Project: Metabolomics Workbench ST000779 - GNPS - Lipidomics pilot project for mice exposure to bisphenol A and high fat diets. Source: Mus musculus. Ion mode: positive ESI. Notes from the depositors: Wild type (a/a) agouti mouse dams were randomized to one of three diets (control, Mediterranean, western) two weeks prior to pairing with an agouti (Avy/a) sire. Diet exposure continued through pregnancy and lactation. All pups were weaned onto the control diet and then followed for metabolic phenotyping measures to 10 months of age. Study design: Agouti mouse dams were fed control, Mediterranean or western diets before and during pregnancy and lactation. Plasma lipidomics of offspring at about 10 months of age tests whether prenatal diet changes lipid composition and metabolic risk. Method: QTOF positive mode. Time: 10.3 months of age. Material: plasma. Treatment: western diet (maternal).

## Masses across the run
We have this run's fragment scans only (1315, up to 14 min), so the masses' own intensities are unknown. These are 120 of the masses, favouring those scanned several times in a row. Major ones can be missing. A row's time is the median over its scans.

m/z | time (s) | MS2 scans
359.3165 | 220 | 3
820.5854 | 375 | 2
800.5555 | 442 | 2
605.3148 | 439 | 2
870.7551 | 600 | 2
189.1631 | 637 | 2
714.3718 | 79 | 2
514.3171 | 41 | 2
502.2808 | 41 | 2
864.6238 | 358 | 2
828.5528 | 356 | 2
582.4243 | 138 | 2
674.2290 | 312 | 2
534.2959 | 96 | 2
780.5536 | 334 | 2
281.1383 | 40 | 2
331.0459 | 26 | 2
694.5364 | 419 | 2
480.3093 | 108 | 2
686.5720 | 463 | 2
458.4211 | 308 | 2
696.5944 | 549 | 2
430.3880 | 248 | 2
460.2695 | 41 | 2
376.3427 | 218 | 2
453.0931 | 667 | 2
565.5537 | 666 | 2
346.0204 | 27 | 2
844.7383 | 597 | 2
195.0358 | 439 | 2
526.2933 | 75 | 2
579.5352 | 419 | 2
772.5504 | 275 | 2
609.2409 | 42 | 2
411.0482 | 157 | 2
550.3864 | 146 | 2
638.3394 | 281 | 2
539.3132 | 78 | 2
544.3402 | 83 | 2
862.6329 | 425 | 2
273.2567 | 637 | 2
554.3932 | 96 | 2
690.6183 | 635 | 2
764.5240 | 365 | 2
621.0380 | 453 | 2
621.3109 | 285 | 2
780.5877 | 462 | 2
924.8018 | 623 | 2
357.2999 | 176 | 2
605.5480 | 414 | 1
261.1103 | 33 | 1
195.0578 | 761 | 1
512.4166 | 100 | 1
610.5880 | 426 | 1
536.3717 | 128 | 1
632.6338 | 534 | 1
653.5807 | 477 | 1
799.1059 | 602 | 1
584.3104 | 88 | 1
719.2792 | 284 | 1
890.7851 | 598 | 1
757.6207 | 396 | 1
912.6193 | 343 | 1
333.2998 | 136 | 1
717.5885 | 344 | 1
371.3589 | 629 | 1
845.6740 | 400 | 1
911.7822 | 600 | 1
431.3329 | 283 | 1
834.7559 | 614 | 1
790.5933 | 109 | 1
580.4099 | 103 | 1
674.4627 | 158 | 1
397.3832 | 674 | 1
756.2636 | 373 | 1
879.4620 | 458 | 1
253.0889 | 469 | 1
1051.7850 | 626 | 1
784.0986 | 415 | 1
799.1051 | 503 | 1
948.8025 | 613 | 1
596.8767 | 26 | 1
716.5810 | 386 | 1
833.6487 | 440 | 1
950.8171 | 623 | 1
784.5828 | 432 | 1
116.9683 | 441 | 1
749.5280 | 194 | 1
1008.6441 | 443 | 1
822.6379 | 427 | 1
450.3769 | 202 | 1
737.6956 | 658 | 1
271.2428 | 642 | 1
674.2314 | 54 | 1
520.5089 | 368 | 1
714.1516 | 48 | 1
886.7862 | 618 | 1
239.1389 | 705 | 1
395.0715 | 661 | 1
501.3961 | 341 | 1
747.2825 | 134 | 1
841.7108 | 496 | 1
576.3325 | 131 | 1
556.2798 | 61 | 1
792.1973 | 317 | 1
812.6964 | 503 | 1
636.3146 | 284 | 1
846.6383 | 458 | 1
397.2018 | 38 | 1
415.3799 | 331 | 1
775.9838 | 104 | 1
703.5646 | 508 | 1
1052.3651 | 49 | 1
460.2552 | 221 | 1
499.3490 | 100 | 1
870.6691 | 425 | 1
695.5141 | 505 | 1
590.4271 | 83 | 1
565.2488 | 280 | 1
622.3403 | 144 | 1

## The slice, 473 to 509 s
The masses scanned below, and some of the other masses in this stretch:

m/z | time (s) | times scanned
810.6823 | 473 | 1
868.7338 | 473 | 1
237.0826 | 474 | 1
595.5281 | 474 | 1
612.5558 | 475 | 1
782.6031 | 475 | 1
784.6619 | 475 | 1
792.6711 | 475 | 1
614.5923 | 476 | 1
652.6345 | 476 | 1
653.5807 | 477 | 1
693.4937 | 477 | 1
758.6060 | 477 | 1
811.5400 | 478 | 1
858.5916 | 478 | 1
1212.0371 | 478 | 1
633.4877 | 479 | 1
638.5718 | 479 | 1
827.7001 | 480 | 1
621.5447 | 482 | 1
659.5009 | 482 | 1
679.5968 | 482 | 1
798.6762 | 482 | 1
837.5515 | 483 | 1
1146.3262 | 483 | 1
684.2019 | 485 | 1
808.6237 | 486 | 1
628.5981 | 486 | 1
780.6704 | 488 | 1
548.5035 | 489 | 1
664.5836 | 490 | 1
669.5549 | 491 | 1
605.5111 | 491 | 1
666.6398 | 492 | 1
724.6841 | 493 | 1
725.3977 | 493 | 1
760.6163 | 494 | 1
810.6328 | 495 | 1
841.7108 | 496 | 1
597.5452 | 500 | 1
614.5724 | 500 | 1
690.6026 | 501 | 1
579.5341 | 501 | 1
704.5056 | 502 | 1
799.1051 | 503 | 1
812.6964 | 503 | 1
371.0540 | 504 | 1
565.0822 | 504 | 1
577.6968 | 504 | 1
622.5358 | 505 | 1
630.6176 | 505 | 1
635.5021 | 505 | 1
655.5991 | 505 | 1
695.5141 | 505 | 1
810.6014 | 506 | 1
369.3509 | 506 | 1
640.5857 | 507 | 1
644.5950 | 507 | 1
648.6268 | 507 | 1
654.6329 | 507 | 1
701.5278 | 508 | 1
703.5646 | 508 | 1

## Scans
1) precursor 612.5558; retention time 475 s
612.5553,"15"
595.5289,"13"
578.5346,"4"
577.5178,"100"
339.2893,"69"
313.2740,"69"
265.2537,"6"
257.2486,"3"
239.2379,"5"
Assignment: Fragments are those of a diacylglycerol. Mass fits DG 16:0_18:1, C37H70O5, as [M+NH4]+.
Fragment ions: m/z 612.5553 C37H74NO5+ (precursor) | m/z 595.5289 C37H71O5+ (loss of NH3) | m/z 577.5178 C37H69O4+ (loss of H2O + NH3) | m/z 339.2893 C21H39O3+ | m/z 313.2740 C19H37O3+ | m/z 265.2537 C18H33O+ | m/z 239.2379 C16H31O+

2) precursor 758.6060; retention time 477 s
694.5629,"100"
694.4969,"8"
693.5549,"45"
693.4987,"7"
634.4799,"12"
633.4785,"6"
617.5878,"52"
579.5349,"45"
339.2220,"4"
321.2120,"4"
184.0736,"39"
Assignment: Tentative composition C43H85NO7P+. Class: Glycerophospholipids.
Fragment ions: m/z 634.4799 C34H69NO7P+ (loss of C9H16) | m/z 617.5878 C41H77O3+ (loss of C2H8NO4P) | m/z 579.5349 C37H71O4+ (loss of C6H14NO3P) | m/z 184.0736 C5H15NO4P+

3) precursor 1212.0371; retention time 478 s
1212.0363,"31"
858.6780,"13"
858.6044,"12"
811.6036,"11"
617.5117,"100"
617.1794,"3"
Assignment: Elutes with scan 1, and the two masses fit one molecule, C37H70O5, as [M+NH4]+ there and [2M+Na]+ here. That would make the ion C74H140NaO10+.

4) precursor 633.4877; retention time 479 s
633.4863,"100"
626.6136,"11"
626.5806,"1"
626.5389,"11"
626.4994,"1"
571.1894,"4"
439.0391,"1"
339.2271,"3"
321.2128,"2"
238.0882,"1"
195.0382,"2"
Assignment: Comes out with scan 1, and together they fit one molecule, C37H70O5, as [M+NH4]+ there and [M+K]+ here. The ion is then C37H70KO5+.

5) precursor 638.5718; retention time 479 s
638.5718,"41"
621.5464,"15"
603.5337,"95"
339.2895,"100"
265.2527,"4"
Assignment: [M+NH4]+ of DG 18:1_18:1, C39H72O5 (rule-based lipid annotation).
Fragment ions: m/z 638.5718 C39H76NO5+ (precursor) | m/z 621.5464 C39H73O5+ (loss of NH3) | m/z 603.5337 C39H71O4+ (loss of H2O + NH3) | m/z 339.2895 C21H39O3+

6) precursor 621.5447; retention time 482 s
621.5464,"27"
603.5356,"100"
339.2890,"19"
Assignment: Elutes with scan 5, and together they fit one molecule, C39H72O5, as [M+NH4]+ there and [M+H]+ here. The ion is then C39H73O5+.
Fragment ions: m/z 621.5464 C39H73O5+ (precursor) | m/z 603.5356 C39H71O4+ (loss of H2O) | m/z 339.2890 C21H39O3+

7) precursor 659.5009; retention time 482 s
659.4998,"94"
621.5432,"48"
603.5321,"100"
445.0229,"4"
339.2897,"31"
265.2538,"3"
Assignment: Elutes with scan 5, and together they fit one molecule, C39H72O5, as [M+NH4]+ there and [M+K]+ here. So this ion is probably C39H72KO5+.

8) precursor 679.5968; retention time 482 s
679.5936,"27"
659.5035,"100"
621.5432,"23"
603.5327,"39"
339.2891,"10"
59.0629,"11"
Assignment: Likely inorganic or metal-containing ion.

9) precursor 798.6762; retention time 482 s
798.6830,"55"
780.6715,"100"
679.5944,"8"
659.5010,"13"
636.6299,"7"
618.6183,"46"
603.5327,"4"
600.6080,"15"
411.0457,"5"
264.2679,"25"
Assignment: C47H92NO8+; most likely C47H91NO8 as [M+H]+. No structure assigned. Class: Sphingolipids.
Fragment ions: m/z 798.6830 C47H92NO8+ (precursor) | m/z 780.6715 C47H90NO7+ (loss of H2O) | m/z 636.6299 C41H82NO3+ (loss of C6H10O5) | m/z 618.6183 C41H80NO2+ (loss of C6H12O6) | m/z 600.6080 C41H78NO+ (loss of C6H14O7) | m/z 264.2679 C18H34N+

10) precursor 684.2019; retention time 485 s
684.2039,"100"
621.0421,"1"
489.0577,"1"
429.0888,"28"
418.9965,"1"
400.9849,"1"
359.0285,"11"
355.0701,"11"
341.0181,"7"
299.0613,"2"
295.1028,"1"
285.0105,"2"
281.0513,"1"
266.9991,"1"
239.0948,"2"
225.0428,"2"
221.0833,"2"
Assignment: Likely siloxane background ion.

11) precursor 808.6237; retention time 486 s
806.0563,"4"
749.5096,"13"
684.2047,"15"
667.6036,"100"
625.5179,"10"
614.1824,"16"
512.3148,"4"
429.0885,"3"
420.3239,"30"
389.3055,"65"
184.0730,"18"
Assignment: Composition C47H87NO7P+; not identified further. Class: Glycerophospholipids.
Fragment ions: m/z 667.6036 C45H79O3+ (loss of C2H8NO4P) | m/z 420.3239 C22H47NO4P+ | m/z 389.3055 C25H41O3+ | m/z 184.0730 C5H15NO4P+

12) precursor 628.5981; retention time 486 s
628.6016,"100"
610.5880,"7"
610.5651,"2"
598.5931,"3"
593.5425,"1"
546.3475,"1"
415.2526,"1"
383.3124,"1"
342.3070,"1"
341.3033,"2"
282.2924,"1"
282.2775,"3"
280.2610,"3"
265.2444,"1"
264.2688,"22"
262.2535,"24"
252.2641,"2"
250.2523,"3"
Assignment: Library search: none. Candidate ion formulas, none certain: C37H78N3O4+, score 0.09. Mass differences fit H2O to 610.5880.

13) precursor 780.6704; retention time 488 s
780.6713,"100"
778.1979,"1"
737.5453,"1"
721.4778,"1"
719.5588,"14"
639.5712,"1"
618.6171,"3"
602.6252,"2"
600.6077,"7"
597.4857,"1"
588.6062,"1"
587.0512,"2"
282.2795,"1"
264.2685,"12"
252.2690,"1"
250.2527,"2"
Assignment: Composition C47H90NO7+; not identified further.
Fragment ions: m/z 780.6713 C47H90NO7+ (precursor) | m/z 618.6171 C41H80NO2+ (loss of C6H10O5) | m/z 602.6252 C41H80NO+ (loss of C6H10O6) | m/z 600.6077 C41H78NO+ (loss of C6H12O6) | m/z 588.6062 C40H78NO+ (loss of C7H12O6) | m/z 282.2795 C18H36NO+ | m/z 264.2685 C18H34N+ | m/z 252.2690 C17H34N+ | m/z 250.2527 C17H32N+

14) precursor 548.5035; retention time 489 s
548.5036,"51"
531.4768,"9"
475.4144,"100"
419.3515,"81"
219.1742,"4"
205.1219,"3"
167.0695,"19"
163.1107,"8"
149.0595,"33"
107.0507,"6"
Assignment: [M+NH4]+ of C35H62O3; probably Irganox 1076, CCCCCCCCCCCCCCCCCCOC(=O)CCc1cc(C(C)(C)C)c(O)c(C(C)(C)C)c1 or a near isomer. Class: Fatty Acyls.
Fragment ions: m/z 548.5036 C35H66NO3+ (precursor) | m/z 531.4768 C35H63O3+ (loss of NH3) | m/z 475.4144 C31H55O3+ (loss of C4H11N) | m/z 419.3515 C27H47O3+ (loss of C8H19N) | m/z 167.0695 C9H11O3+ | m/z 149.0595 C9H9O2+

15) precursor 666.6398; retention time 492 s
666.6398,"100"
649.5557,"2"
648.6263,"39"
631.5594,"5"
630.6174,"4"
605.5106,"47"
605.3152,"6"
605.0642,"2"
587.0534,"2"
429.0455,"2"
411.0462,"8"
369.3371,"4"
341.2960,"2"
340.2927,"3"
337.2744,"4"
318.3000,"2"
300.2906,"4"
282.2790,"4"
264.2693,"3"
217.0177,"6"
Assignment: Composition C42H84NO4+; not identified further.

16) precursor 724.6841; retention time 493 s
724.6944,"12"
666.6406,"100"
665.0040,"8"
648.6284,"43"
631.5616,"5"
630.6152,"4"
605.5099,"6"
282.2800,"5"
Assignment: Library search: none. Candidate ion formulas, none certain: C45H90NO5+, score 0.48.

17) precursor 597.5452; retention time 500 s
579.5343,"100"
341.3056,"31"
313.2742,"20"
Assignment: C37H73O5+; most likely C37H72O5 as [M+H]+. No structure assigned. Class: Glycerolipids.
Fragment ions: m/z 579.5343 C37H71O4+ (loss of H2O) | m/z 341.3056 C21H41O3+ | m/z 313.2742 C19H37O3+

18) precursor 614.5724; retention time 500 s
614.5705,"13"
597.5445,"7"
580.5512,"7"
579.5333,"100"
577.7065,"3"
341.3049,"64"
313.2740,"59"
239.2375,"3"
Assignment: Comes out with scan 17, and the two masses fit one molecule, C37H72O5, as [M+H]+ there and [M+NH4]+ here. Fragments are those of a diacylglycerol. Mass fits DG 16:0_18:0, C37H72O5, as [M+NH4]+.
Fragment ions: m/z 614.5705 C37H76NO5+ (precursor) | m/z 597.5445 C37H73O5+ (loss of NH3) | m/z 579.5333 C37H71O4+ (loss of H2O + NH3) | m/z 341.3049 C21H41O3+ | m/z 313.2740 C19H37O3+

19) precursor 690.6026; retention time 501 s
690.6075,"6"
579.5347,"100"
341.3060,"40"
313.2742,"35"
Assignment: Tentative composition C43H80NO5+.
Fragment ions: m/z 690.6075 C43H80NO5+ (precursor) | m/z 579.5347 C37H71O4+ (loss of C6H9NO) | m/z 341.3060 C21H41O3+ | m/z 313.2742 C19H37O3+

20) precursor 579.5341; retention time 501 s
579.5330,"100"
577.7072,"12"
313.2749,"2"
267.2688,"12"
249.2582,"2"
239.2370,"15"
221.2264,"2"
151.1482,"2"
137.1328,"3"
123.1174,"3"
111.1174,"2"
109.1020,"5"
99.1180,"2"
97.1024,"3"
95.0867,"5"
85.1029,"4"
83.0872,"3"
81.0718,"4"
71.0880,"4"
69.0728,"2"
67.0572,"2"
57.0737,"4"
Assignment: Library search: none. No confident formula. By mass alone: 151.1482 C11H19+, 137.1328 C10H17+, 123.1174 C9H15+, 111.1174 C8H15+, 109.1020 C8H13+.

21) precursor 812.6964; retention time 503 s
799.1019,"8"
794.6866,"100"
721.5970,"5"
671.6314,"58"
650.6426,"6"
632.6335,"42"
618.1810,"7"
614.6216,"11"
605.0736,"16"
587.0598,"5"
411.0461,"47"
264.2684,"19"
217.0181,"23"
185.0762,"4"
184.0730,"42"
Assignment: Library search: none. No confident formula. Mass differences fit H2O to 794.6866, C6H12O6 to 632.6335.

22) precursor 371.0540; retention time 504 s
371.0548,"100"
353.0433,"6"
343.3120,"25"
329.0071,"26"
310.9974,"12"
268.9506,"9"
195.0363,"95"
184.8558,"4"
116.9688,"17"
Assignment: Likely metal adduct ion.

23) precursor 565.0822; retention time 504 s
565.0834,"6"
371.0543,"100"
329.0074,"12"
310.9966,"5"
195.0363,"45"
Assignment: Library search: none. Candidate ion formulas, none certain: C16H27N2O16P2+, score 0.09.

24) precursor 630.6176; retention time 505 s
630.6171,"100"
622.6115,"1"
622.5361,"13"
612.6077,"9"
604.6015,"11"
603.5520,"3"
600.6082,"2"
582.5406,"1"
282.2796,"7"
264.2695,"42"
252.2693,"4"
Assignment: Composition C42H80NO2+; not identified further. Class: Sphingolipids.
Fragment ions: m/z 630.6171 C42H80NO2+ (precursor) | m/z 612.6077 C42H78NO+ (loss of H2O) | m/z 604.6015 C40H78NO2+ (loss of C2H2) | m/z 600.6082 C41H78NO+ (loss of CH2O) | m/z 282.2796 C18H36NO+ | m/z 264.2695 C18H34N+ | m/z 252.2693 C17H34N+

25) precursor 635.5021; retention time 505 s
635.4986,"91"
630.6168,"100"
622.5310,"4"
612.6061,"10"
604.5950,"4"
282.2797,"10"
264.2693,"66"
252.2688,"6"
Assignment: Comes out with scan 18, and together they fit one molecule, C37H72O5, as [M+NH4]+ there and [M+K]+ here. That would make the ion C37H72KO5+.

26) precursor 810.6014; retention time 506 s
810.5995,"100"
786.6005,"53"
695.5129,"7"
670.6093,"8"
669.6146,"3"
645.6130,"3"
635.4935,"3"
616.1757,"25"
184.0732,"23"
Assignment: Tentative composition C46H85NO8P+.

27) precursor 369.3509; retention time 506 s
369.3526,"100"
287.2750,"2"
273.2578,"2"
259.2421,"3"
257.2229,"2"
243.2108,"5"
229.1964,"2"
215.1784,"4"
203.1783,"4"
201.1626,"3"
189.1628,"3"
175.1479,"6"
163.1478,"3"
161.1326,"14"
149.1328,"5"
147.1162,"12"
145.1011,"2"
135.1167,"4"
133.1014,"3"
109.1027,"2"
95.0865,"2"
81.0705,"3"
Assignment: Composition C27H45+; not identified further. Class: Steroids and steroid derivatives.
Fragment ions: m/z 369.3526 C27H45+ (precursor) | m/z 287.2750 C21H35+ (loss of C6H10) | m/z 273.2578 C20H33+ (loss of C7H12) | m/z 259.2421 C19H31+ (loss of C8H14) | m/z 243.2108 C18H27+ (loss of C9H18) | m/z 229.1964 C17H25+ (loss of C10H20) | m/z 175.1479 C13H19+ (loss of C14H26) | m/z 163.1478 C12H19+ | m/z 161.1326 C12H17+ | m/z 149.1328 C11H17+ | m/z 147.1162 C11H15+ | m/z 145.1011 C11H13+ | m/z 135.1167 C10H15+ | m/z 133.1014 C10H13+ | m/z 95.0865 C7H11+ | m/z 81.0705 C6H9+

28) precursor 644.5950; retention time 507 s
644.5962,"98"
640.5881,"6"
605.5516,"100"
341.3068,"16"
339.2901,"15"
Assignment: Tentative composition C40H79NNaO3+.

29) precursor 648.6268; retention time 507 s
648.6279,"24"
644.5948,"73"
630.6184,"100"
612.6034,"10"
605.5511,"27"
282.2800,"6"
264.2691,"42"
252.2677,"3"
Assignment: ceramide; Cer 18:1;O2/24:1; C42H81NO3; [M+H]+.
Fragment ions: m/z 648.6279 C42H82NO3+ (precursor) | m/z 630.6184 C42H80NO2+ (loss of H2O) | m/z 282.2800 C18H36NO+ | m/z 264.2691 C18H34N+

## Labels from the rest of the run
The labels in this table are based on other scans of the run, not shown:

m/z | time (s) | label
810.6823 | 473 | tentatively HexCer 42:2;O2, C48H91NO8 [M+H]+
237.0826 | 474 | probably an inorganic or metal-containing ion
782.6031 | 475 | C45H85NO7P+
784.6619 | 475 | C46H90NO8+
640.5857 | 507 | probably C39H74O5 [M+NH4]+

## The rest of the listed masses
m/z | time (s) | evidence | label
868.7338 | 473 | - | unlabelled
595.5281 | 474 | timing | probably [M+H]+ of the molecule that gives 612.5558 (DG 16:0_18:1)
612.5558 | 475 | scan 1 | DG 16:0_18:1, C37H70O5 [M+NH4]+
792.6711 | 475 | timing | probably [M+H-H2O]+ of the molecule that gives 810.6823 (tentatively HexCer 42:2;O2)
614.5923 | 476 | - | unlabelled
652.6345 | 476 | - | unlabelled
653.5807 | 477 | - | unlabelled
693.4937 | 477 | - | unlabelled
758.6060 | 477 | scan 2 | tentatively C43H85NO7P+
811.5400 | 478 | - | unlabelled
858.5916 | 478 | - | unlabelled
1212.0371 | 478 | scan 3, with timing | probably [2M+Na]+ of the molecule that gives 612.5558 (DG 16:0_18:1)
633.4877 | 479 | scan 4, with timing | probably [M+K]+ of the molecule that gives 612.5558 (DG 16:0_18:1)
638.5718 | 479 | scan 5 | DG 18:1_18:1, C39H72O5 [M+NH4]+
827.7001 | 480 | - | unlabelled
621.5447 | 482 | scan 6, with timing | probably [M+H]+ of the molecule that gives 638.5718 (DG 18:1_18:1)
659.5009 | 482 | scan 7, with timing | probably [M+K]+ of the molecule that gives 638.5718 (DG 18:1_18:1)
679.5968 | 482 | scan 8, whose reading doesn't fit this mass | unlabelled
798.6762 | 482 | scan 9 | probably C47H91NO8 [M+H]+
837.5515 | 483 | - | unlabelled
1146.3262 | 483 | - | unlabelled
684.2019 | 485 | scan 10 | probably a siloxane background ion
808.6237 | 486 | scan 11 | C47H87NO7P+
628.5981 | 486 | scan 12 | unlabelled
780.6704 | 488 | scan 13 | C47H90NO7+
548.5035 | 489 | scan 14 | likely Irganox 1076 or an isomer, C35H62O3 [M+NH4]+, usually a lab contaminant
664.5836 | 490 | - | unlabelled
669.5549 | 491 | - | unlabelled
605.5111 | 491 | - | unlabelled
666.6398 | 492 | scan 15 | probably C42H84NO4+
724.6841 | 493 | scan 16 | unlabelled
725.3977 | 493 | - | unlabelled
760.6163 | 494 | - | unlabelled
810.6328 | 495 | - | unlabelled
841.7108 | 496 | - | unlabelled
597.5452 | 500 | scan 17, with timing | probably [M+H]+ of the molecule that gives 614.5724 (DG 16:0_18:0)
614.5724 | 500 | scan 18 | DG 16:0_18:0, C37H72O5 [M+NH4]+
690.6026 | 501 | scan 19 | tentatively C43H80NO5+
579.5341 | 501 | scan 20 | unlabelled
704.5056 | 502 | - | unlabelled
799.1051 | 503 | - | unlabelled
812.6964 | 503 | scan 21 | unlabelled
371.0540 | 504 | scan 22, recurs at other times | probably a metal adduct ion (perhaps background, or a peak's tail)
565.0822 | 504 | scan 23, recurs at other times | unlabelled (perhaps background, or a peak's tail)
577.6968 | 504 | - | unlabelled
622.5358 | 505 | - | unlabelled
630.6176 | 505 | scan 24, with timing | probably [M+H-H2O]+ of the molecule that gives 648.6268 (Cer 18:1;O2/24:1)
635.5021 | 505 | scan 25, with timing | probably [M+K]+ of the molecule that gives 614.5724 (DG 16:0_18:0)
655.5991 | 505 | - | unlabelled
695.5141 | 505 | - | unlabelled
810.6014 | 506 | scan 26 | tentatively C46H85NO8P+
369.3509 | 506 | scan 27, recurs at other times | C27H45+ (perhaps background, or a peak's tail)
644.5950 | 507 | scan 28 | tentatively C40H79NNaO3+
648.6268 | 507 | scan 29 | Cer 18:1;O2/24:1, C42H81NO3 [M+H]+
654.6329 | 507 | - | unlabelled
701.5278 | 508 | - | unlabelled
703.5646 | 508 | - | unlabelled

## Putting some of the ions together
- At 473 s, 2 masses probably come from one molecule, tentatively HexCer 42:2;O2 (C48H91NO8): 810.6823 [M+H]+ and 792.6711 [M+H-H2O]+.
- At 475 s, 4 masses probably come from one molecule, DG 16:0_18:1 (C37H70O5): 612.5558 [M+NH4]+, 595.5281 [M+H]+, 633.4877 [M+K]+ and 1212.0371 [2M+Na]+.
- At 479 s, 3 masses probably come from one molecule, DG 18:1_18:1 (C39H72O5): 638.5718 [M+NH4]+, 621.5447 [M+H]+ and 659.5009 [M+K]+.
- At 500 s, 3 masses probably come from one molecule, DG 16:0_18:0 (C37H72O5): 614.5724 [M+NH4]+, 597.5452 [M+H]+ and 635.5021 [M+K]+.
- At 507 s, 2 masses probably come from one molecule, Cer 18:1;O2/24:1 (C42H81NO3): 648.6268 [M+H]+ and 630.6176 [M+H-H2O]+.